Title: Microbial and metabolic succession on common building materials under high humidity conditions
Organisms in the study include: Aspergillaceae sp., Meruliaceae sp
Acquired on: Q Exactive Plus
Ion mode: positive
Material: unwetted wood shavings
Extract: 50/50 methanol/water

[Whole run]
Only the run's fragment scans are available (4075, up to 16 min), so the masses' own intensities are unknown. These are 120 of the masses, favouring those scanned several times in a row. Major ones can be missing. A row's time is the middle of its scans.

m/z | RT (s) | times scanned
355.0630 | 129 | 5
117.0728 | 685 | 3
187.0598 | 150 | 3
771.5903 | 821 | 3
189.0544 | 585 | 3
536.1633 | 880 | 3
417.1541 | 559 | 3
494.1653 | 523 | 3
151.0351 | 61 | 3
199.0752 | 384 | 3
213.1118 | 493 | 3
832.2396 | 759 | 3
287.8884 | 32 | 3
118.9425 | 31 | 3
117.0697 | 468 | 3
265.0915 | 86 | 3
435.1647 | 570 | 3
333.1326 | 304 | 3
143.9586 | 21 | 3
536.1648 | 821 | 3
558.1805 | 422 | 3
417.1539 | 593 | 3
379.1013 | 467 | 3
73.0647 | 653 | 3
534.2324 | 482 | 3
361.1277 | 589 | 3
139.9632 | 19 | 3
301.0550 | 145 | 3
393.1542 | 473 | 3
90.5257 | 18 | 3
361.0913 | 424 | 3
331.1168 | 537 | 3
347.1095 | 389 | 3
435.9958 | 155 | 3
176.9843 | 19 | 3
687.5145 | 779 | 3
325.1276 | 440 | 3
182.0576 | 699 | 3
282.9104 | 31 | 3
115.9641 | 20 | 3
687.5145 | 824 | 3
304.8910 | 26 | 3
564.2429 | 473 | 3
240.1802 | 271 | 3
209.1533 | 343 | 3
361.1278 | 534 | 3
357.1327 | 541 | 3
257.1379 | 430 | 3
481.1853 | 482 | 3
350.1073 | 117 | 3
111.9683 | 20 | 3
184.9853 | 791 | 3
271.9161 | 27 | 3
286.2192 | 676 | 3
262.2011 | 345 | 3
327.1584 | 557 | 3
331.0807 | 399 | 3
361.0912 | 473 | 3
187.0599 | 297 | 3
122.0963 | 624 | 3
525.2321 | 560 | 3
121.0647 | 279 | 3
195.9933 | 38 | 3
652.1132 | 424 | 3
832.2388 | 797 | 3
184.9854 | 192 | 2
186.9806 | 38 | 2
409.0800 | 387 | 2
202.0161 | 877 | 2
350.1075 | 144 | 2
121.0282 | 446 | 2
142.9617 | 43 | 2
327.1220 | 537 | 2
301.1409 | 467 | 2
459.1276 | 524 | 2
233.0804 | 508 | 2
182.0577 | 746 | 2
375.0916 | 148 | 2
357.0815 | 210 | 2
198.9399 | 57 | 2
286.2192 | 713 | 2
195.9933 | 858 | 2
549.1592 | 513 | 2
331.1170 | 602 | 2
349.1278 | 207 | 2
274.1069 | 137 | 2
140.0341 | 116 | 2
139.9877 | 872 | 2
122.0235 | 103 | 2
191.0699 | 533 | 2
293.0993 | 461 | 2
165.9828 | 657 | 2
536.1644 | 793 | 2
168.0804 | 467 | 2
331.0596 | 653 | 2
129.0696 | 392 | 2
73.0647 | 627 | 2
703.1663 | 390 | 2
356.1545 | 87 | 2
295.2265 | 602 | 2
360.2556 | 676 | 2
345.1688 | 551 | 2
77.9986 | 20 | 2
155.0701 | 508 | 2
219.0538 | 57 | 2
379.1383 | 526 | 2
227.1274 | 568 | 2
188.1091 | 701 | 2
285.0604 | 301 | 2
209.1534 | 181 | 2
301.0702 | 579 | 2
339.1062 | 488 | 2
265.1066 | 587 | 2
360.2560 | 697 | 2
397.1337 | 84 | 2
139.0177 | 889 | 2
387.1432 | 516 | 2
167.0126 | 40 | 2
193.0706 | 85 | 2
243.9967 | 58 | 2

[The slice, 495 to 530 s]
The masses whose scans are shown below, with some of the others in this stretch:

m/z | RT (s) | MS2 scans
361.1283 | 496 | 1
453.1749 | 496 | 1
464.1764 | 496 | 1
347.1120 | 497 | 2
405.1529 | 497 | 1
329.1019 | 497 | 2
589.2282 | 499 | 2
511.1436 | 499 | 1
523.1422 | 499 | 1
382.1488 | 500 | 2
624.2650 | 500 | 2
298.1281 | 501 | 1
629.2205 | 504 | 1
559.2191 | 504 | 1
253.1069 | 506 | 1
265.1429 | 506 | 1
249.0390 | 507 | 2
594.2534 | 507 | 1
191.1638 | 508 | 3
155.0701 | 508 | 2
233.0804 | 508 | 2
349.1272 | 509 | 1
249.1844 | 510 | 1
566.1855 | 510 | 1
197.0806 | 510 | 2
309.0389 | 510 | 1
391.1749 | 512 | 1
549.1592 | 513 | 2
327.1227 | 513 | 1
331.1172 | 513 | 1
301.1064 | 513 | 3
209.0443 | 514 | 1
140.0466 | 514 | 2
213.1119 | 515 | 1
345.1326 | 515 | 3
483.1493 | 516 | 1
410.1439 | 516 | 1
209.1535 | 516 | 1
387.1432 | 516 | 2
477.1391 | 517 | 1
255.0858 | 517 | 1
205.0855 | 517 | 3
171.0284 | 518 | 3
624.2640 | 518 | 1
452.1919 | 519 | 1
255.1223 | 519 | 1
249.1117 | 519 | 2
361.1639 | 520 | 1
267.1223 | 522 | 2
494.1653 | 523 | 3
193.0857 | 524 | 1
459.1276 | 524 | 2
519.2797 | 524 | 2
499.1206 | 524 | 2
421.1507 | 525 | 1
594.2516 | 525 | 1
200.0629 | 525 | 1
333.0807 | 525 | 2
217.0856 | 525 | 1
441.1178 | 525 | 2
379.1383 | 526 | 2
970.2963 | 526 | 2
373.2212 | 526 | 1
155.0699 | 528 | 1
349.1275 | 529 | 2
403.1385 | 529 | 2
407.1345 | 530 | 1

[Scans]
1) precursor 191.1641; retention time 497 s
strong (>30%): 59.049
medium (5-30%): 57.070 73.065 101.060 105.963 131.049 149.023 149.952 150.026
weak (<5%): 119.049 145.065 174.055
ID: Ion C10H23O3+, likely [M+H]+ of C10H22O3; structure open. (p = 0.91). Likely class: Organooxygen compounds.
Possible structures for C10H22O3 [M+H]+ (probability): 1-(1-butoxypropan-2-yloxy)propan-2-ol, CCCCOCC(C)OCC(C)O: 0.20; 2-(2-butoxypropoxy)propan-1-ol, CCCCOC(C)COC(C)CO: 0.04; something else: 0.76
Annotated peaks: 101.060: C5H9O2+; 73.065: C4H9O+; 59.049: C3H7O+; 57.070: C4H9+

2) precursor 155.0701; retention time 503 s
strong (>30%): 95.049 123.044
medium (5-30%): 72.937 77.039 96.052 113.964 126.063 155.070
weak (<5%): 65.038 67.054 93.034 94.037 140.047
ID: The ion is C8H11O3+. (p = 1.00). Likely class: Phenols.
Annotated peaks: 155.070: C8H11O3+ precursor; 123.044: C7H7O2+ (CH4O lost); 95.049: C6H7O+ (C2H4O2 lost); 77.039: C6H5+ (C2H6O3 lost); 67.054: C5H7+ (C3H4O3 lost)

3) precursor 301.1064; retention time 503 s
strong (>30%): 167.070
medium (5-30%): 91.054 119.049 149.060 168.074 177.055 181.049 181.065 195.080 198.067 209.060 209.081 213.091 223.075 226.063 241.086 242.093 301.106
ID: The ion is C17H17O5+. (p = 0.96).
Annotated peaks: 301.106: C17H17O5+ precursor; 241.086: C15H13O3+ (C2H4O2 lost); 223.075: C15H11O2+ (C2H6O3 lost); 213.091: C14H13O2+ (C3H4O3 lost); 209.081: C11H13O4+ (C6H4O lost); 209.060: C14H9O2+ (C3H8O3 lost); 195.080: C14H11O+; 181.065: C13H9O+; 181.049: C9H9O4+; 177.055: C10H9O3+; 167.070: C9H11O3+; 149.060: C9H9O2+; 119.049: C8H7O+; 91.054: C7H7+

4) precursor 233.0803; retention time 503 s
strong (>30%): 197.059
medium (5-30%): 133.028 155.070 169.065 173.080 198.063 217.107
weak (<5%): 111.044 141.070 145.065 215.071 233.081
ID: Ion C13H13O4+, likely [M+H]+ of C13H12O4; structure open. (p = 0.82).
Possible structures for C13H12O4 [M+H]+ (probability): 2-hydroxy-3-naphthalen-1-yloxypropanoic acid, O=C(O)C(O)COc1cccc2ccccc12: 0.15; something else: 0.85
Annotated peaks: 233.081: C13H13O4+ precursor; 197.059: C13H9O2+ (2 H2O lost); 169.065: C12H9O+ (CH2O2 + H2O lost); 145.065: C10H9O+ (C3H4O3 lost); 133.028: C8H5O2+

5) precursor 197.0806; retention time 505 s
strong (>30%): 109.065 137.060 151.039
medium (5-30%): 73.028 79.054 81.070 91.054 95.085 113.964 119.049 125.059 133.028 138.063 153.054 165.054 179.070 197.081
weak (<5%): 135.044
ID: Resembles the [M+H]+ spectrum of 1-(2,4-dihydroxy-5-methylphenyl)-2-(4-methylphenoxy)ethanone (Cc1ccc(OCC(=O)c2cc(C)c(O)cc2O)cc1, m/z 273.1121); the precursor differs by -C6H4. That gives C10H12O4 ([M+H]+). The link is tentative.
Annotated peaks: 197.081: C10H13O4+ precursor; 179.070: C10H11O3+ (H2O lost); 165.054: C9H9O3+ (CH4O lost); 151.039: C8H7O3+ (C2H6O lost); 137.060: C8H9O2+ (C2H4O2 lost); 125.059: C7H9O2+ (C3H4O2 lost); 119.049: C8H7O+ (C2H6O3 lost); 109.065: C7H9O+ (C3H4O3 lost); 91.054: C7H7+; 81.070: C6H9+; 79.054: C6H7+; 73.028: C3H5O2+

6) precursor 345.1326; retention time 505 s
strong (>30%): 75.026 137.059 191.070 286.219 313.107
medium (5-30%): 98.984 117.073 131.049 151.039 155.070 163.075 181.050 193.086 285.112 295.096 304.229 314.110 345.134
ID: Best ion formula, uncertain: C19H21O6+. This ion alone may not settle the call.

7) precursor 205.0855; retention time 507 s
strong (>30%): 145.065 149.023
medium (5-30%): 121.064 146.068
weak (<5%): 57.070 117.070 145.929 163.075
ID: The ion is C12H13O3+. (p = 1.00).
Annotated peaks: 149.023: C8H5O3+ (C4H8 lost); 145.065: C10H9O+ (C2H4O2 lost); 121.064: C8H9O+ (C4H4O2 lost)

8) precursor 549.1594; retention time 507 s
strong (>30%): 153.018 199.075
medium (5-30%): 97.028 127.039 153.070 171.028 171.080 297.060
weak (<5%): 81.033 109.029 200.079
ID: The ion is C26H29O13+. (p = 0.93).
Annotated peaks: 297.060: C13H13O8+; 199.075: C13H11O2+; 171.080: C12H11O+; 171.028: C7H7O5+; 153.070: C12H9+; 153.018: C7H5O4+; 127.039: C6H7O3+; 97.028: C5H5O2+; 81.033: C5H5O+

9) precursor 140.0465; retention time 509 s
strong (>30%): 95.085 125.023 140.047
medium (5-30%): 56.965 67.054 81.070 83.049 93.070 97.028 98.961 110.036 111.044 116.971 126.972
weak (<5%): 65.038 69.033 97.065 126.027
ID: Neutral losses: CH2O to 110.036. Low-mass fragments fit 125.023 C6H5O3+, 111.044 C6H7O2+, 97.028 C5H5O2+, 83.049 C5H7O+, 67.054 C5H7+.

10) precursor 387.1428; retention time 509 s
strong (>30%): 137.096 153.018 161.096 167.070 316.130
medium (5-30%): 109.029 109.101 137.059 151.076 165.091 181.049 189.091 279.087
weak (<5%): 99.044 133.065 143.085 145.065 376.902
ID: Low-mass fragments fit 167.070 C9H11O3+, 137.096 C9H13O+, 109.101 C8H13+, 109.029 C6H5O2+.

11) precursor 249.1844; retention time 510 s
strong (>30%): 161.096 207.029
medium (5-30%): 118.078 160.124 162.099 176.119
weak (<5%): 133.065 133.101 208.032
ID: The ion is C16H25O2+. May be an in-source fragment. (p = 0.98).
Annotated peaks: 161.096: C11H13O+ (C5H12O lost); 133.065: C9H9O+; 118.078: C9H10+•

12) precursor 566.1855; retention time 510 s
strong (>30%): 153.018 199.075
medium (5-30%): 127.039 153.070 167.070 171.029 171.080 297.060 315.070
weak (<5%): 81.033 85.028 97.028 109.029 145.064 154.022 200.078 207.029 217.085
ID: Best ion formula, uncertain: C26H32NO13+. This ion alone may not settle the call. (p = 0.73).
Annotated peaks: 315.070: C13H15O9+; 297.060: C13H13O8+; 199.075: C13H11O2+; 171.080: C12H11O+; 171.029: C7H7O5+; 167.070: C9H11O3+; 153.070: C12H9+; 153.018: C7H5O4+; 127.039: C6H7O3+; 97.028: C5H5O2+

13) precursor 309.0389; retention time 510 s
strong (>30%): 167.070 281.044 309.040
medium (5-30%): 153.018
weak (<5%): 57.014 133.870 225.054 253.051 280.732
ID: Best ion formula, uncertain: C17H9O6+. (p = 0.69).
Possible structures for C17H8O6 [M+H]+ (probability): 5-(1,3-dioxoinden-4-yl)oxy-2-benzofuran-1,3-dione, O=C1OC(=O)c2cc(Oc3cccc4c3C(=O)CC4=O)ccc21: 0.10; 5-(1,3-dioxoinden-5-yl)oxy-2-benzofuran-1,3-dione, O=C1CC(=O)c2cc(Oc3ccc4c(c3)C(=O)OC4=O)ccc21: 0.04; something else: 0.86
Annotated peaks: 309.040: C17H9O6+ precursor; 281.044: C16H9O5+ (CO lost); 225.054: C14H9O3+ (C3O3 lost)

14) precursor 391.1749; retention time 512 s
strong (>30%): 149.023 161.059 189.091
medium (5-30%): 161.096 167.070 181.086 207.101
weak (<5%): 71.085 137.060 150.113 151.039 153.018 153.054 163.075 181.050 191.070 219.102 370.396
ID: Ion C21H27O7+, likely [M+H]+ of C21H26O7; structure open. (p = 0.95).
Annotated peaks: 207.101: C12H15O3+; 191.070: C11H11O3+; 189.091: C12H13O2+; 181.086: C10H13O3+; 167.070: C9H11O3+; 161.096: C11H13O+; 161.059: C10H9O2+; 153.018: C7H5O4+; 149.023: C8H5O3+; 137.060: C8H9O2+; 71.085: C5H11+

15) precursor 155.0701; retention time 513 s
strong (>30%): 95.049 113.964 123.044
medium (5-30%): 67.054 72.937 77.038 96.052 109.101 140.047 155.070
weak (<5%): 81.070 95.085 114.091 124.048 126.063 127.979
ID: Ion C8H11O3+, likely [M+H]+ of C8H10O3; structure open. (p = 0.99). Likely class: Phenols.
Possible structures for C8H10O3 [M+H]+ (probability): Syringol, COc1cccc(OC)c1O: 0.22; something else: 0.78
Annotated peaks: 155.070: C8H11O3+ precursor; 123.044: C7H7O2+ (CH4O lost); 95.049: C6H7O+ (C2H4O2 lost); 77.038: C6H5+ (C2H6O3 lost); 67.054: C5H7+ (C3H4O3 lost)

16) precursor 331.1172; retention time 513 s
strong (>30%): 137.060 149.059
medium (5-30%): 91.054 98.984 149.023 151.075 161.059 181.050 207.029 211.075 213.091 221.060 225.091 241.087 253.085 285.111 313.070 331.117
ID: Ion C18H19O6+, likely [M+H]+ of C18H18O6; structure open. (p = 0.86).
Annotated peaks: 331.117: C18H19O6+ precursor; 285.111: C17H17O4+ (CH2O2 lost); 253.085: C16H13O3+ (C2H6O3 lost); 225.091: C15H13O2+; 221.060: C15H9O2+; 213.091: C14H13O2+; 211.075: C14H11O2+; 207.029: C10H7O5+; 181.050: C9H9O4+; 161.059: C10H9O2+; 151.075: C9H11O2+; 149.059: C9H9O2+; 149.023: C8H5O3+; 137.060: C8H9O2+; 91.054: C7H7+

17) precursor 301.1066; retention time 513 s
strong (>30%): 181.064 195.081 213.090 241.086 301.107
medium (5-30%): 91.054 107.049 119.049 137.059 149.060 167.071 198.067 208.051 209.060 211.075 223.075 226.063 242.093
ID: Ion C17H17O5+, likely [M+H]+ of C17H16O5; structure open. (p = 0.94).
Annotated peaks: 301.107: C17H17O5+ precursor; 242.093: C15H14O3+•; 241.086: C15H13O3+ (C2H4O2 lost); 226.063: C14H10O3+•; 223.075: C15H11O2+ (C2H6O3 lost); 213.090: C14H13O2+ (C3H4O3 lost); 211.075: C14H11O2+ (C3H6O3 lost); 209.060: C14H9O2+ (C3H8O3 lost); 208.051: C14H8O2+•; 198.067: C13H10O2+•; 195.081: C14H11O+; 181.064: C13H9O+; 167.071: C9H11O3+; 149.060: C9H9O2+; 137.059: C8H9O2+; 119.049: C8H7O+; 107.049: C7H7O+; 91.054: C7H7+

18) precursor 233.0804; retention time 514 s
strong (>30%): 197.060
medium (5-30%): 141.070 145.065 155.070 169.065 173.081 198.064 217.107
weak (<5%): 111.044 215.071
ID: Ion C13H13O4+, likely [M+H]+ of C13H12O4; structure open. (p = 0.82).
Possible structures for C13H12O4 [M+H]+ (probability): 2-hydroxy-3-naphthalen-1-yloxypropanoic acid, O=C(O)C(O)COc1cccc2ccccc12: 0.15; something else: 0.85
Annotated peaks: 215.071: C13H11O3+ (H2O lost); 197.060: C13H9O2+ (2 H2O lost); 169.065: C12H9O+ (CH2O2 + H2O lost); 145.065: C10H9O+ (C3H4O3 lost); 141.070: C11H9+ (C2H4O4 lost); 111.044: C6H7O2+

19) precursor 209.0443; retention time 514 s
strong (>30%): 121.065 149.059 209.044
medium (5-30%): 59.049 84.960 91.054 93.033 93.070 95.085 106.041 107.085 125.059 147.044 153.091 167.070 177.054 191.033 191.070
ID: The ion is C10H9O5+.

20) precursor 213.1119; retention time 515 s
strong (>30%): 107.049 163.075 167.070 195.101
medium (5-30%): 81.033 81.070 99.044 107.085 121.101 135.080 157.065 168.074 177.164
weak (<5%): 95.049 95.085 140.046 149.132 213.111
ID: The ion is C11H17O4+. (p = 1.00). Likely class: Phenols.
Annotated peaks: 213.111: C11H17O4+ precursor; 195.101: C11H15O3+ (H2O lost); 167.070: C9H11O3+ (C2H6O lost); 163.075: C10H11O2+; 135.080: C9H11O+ (C2H6O3 lost); 121.101: C9H13+ (C2H4O4 lost); 107.085: C8H11+; 107.049: C7H7O+; 99.044: C5H7O2+; 95.085: C7H11+; 95.049: C6H7O+; 81.070: C6H9+; 81.033: C5H5O+

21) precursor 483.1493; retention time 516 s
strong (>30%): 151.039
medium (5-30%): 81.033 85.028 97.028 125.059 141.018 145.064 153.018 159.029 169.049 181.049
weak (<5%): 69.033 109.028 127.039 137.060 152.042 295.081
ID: Tentatively COc1cc(C(=O)OCC2OC(Oc3cc(OC)c(O)c(OC)c3)C(O)C(O)C2O)ccc1O or a related isomer (C22H26O12, [M+H]+). (p = 0.52). Likely class: Tannins.
Annotated peaks: 181.049: C9H9O4+; 169.049: C8H9O4+; 159.029: C6H7O5+; 153.018: C7H5O4+; 151.039: C8H7O3+; 145.064: C10H9O+; 141.018: C6H5O4+; 137.060: C8H9O2+; 127.039: C6H7O3+; 125.059: C7H9O2+; 97.028: C5H5O2+; 85.028: C4H5O2+; 81.033: C5H5O+

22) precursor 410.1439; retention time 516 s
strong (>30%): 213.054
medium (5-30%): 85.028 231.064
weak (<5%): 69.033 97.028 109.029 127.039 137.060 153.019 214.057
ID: Ion C19H24NO9+, likely [M+NH4]+ of C19H20O9; structure open. (p = 0.98).
Annotated peaks: 231.064: C13H11O4+; 213.054: C13H9O3+; 85.028: C4H5O2+

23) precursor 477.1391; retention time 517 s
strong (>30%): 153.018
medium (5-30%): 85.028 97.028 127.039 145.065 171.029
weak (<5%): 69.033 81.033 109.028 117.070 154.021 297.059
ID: The ion is C23H25O11+. (p = 1.00).
Annotated peaks: 171.029: C7H7O5+; 153.018: C7H5O4+; 145.065: C10H9O+; 127.039: C6H7O3+; 97.028: C5H5O2+; 85.028: C4H5O2+

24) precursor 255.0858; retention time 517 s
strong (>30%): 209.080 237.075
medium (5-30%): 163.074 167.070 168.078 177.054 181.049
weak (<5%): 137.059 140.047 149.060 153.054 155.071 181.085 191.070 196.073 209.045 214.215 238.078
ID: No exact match. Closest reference: 5-(3,4-Dihydroxybenzyl)-4,5-dihydrofuran-2(3H)-one, O=C1CCC(Cc2ccc(O)c(O)c2)O1 ([M+H]+ 209.0808), shifted by +46.0055 (+CH2O2). Likely C12H14O6, observed as [M+H]+. The scaffold is a hypothesis.
Annotated peaks: 237.075: C12H13O5+ (H2O lost); 209.080: C11H13O4+ (CH2O2 lost); 191.070: C11H11O3+ (CH2O2 + H2O lost); 181.085: C10H13O3+ (C2H2O3 lost); 177.054: C10H9O3+ (C2H6O3 lost); 167.070: C9H11O3+ (C3H4O3 lost); 163.074: C10H11O2+ (C2H4O4 lost); 153.054: C8H9O3+; 149.060: C9H9O2+

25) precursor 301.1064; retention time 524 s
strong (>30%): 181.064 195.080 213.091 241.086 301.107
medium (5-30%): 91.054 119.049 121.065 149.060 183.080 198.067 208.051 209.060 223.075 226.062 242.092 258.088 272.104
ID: The ion is C17H17O5+. (p = 1.00).
Annotated peaks: 301.107: C17H17O5+ precursor; 272.104: C16H16O4+•; 258.088: C15H14O4+•; 241.086: C15H13O3+ (C2H4O2 lost); 226.062: C14H10O3+•; 223.075: C15H11O2+ (C2H6O3 lost); 213.091: C14H13O2+ (C3H4O3 lost); 209.060: C14H9O2+ (C3H8O3 lost); 208.051: C14H8O2+•; 198.067: C13H10O2+•; 195.080: C14H11O+; 183.080: C13H11O+; 181.064: C13H9O+; 149.060: C9H9O2+; 121.065: C8H9O+; 119.049: C8H7O+; 91.054: C7H7+

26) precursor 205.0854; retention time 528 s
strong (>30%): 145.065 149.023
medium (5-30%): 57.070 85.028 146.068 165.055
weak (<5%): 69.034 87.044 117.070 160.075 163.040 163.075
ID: The ion is C12H13O3+. (p = 1.00).
Annotated peaks: 165.055: C9H9O3+ (C3H4 lost); 149.023: C8H5O3+ (C4H8 lost); 145.065: C10H9O+ (C2H4O2 lost); 85.028: C4H5O2+; 57.070: C4H9+

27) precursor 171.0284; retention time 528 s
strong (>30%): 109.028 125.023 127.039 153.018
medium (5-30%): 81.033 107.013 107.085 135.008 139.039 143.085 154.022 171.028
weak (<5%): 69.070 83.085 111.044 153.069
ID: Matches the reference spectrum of Gallic acid. Formula C7H6O5, ion [M+H]+, structure c1(O)c(O)cc(C(=O)O)cc1O. Class: Benzenoids / Benzene and substituted derivatives.
Annotated peaks: 171.028: C7H7O5+ precursor; 153.018: C7H5O4+ (H2O lost); 127.039: C6H7O3+ (CO2 lost); 125.023: C6H5O3+ (CH2O2 lost); 109.028: C6H5O2+ (CH2O3 lost); 81.033: C5H5O+ (C2H2O4 lost)

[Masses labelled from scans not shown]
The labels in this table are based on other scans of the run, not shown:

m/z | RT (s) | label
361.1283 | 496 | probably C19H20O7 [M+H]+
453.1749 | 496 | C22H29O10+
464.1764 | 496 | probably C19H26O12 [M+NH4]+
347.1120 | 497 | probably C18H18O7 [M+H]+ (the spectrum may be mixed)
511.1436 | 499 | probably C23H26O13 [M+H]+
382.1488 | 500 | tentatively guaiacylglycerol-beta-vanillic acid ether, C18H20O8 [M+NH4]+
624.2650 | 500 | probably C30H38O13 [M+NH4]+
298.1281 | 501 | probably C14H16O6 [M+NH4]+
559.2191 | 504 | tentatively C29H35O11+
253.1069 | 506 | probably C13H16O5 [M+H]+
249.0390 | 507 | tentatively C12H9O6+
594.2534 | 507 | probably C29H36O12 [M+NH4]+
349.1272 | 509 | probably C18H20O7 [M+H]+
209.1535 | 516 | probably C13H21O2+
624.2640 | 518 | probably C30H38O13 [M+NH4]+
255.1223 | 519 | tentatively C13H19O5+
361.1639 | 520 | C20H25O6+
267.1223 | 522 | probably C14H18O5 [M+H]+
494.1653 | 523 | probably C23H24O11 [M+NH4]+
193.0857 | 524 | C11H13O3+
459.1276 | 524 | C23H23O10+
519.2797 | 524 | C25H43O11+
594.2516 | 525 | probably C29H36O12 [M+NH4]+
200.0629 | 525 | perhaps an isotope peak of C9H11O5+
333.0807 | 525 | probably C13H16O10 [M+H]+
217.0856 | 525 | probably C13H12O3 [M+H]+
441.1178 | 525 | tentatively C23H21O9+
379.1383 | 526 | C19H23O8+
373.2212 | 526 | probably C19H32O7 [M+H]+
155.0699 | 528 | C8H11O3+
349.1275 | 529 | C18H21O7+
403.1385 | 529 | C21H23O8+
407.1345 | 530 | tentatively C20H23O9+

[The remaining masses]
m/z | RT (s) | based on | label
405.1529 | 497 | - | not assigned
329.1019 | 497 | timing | probably [M+H-2H2O]+ of the molecule that gives 382.1488 (tentatively guaiacylglycerol-beta-vanillic acid ether)
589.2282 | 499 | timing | probably [M+H-H2O]+ of the molecule that gives 624.2650 (C30H38O13)
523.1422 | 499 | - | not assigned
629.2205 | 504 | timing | probably [M+Na]+ of the molecule that gives 624.2650 (C30H38O13)
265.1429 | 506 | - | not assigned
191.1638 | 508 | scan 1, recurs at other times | probably C10H22O3 [M+H]+ (perhaps background, or a peak's tail)
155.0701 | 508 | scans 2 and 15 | probably C8H10O3 [M+H]+
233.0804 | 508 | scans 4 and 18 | probably C13H12O4 [M+H]+
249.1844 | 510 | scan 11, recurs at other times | C16H25O2+ (perhaps background, or a peak's tail)
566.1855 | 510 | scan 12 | tentatively C26H32NO13+
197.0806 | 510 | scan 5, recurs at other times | probably C10H12O4 [M+H]+ (perhaps background, or a peak's tail)
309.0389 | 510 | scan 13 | tentatively C17H9O6+
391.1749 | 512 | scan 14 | probably C21H26O7 [M+H]+
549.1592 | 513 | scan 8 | C26H29O13+
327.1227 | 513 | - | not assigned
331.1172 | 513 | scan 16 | probably C18H18O6 [M+H]+
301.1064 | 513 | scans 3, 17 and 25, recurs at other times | probably C17H16O5 [M+H]+ (perhaps background, or a peak's tail)
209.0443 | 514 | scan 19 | probably C10H9O5+
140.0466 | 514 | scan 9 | not assigned
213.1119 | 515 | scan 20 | C11H17O4+
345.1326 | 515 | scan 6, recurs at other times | tentatively C19H21O6+ (perhaps background, or a peak's tail)
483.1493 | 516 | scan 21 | tentatively COc1cc(C(=O)OCC2OC(Oc3cc(OC)c(O)c(OC)c3)C(O)C(O)C2O)ccc1O or an isomer, C22H26O12 [M+H]+
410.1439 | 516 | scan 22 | probably C19H20O9 [M+NH4]+
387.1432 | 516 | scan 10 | not assigned
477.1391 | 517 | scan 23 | C23H25O11+
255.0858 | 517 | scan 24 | probably C12H14O6 [M+H]+
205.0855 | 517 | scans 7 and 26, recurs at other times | C12H13O3+ (perhaps background, or a peak's tail)
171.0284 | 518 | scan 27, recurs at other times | putatively Gallic acid, C7H6O5 [M+H]+ (perhaps background, or a peak's tail)
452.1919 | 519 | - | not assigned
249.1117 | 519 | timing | probably [M+H-H2O]+ of the molecule that gives 267.1223 (C14H18O5)
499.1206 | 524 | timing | probably [M+Na]+ of the molecule that gives 494.1653 (C23H24O11)
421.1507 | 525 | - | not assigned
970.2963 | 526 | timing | probably [2M+NH4]+ of the molecule that gives 494.1653 (C23H24O11)

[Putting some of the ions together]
- At 500 s, 2 masses probably come from one molecule, tentatively guaiacylglycerol-beta-vanillic acid ether (C18H20O8): 382.1488 [M+NH4]+ and 329.1019 [M+H-2H2O]+.
- At 500 s, 3 masses probably come from one molecule, C30H38O13: 624.2650 [M+NH4]+, 629.2205 [M+Na]+ and 589.2282 [M+H-H2O]+.
- At 522 s, 2 masses probably come from one molecule, C14H18O5: 267.1223 [M+H]+ and 249.1117 [M+H-H2O]+.
- At 523 s, 3 masses probably come from one molecule, C23H24O11: 494.1653 [M+NH4]+, 499.1206 [M+Na]+ and 970.2963 [2M+NH4]+.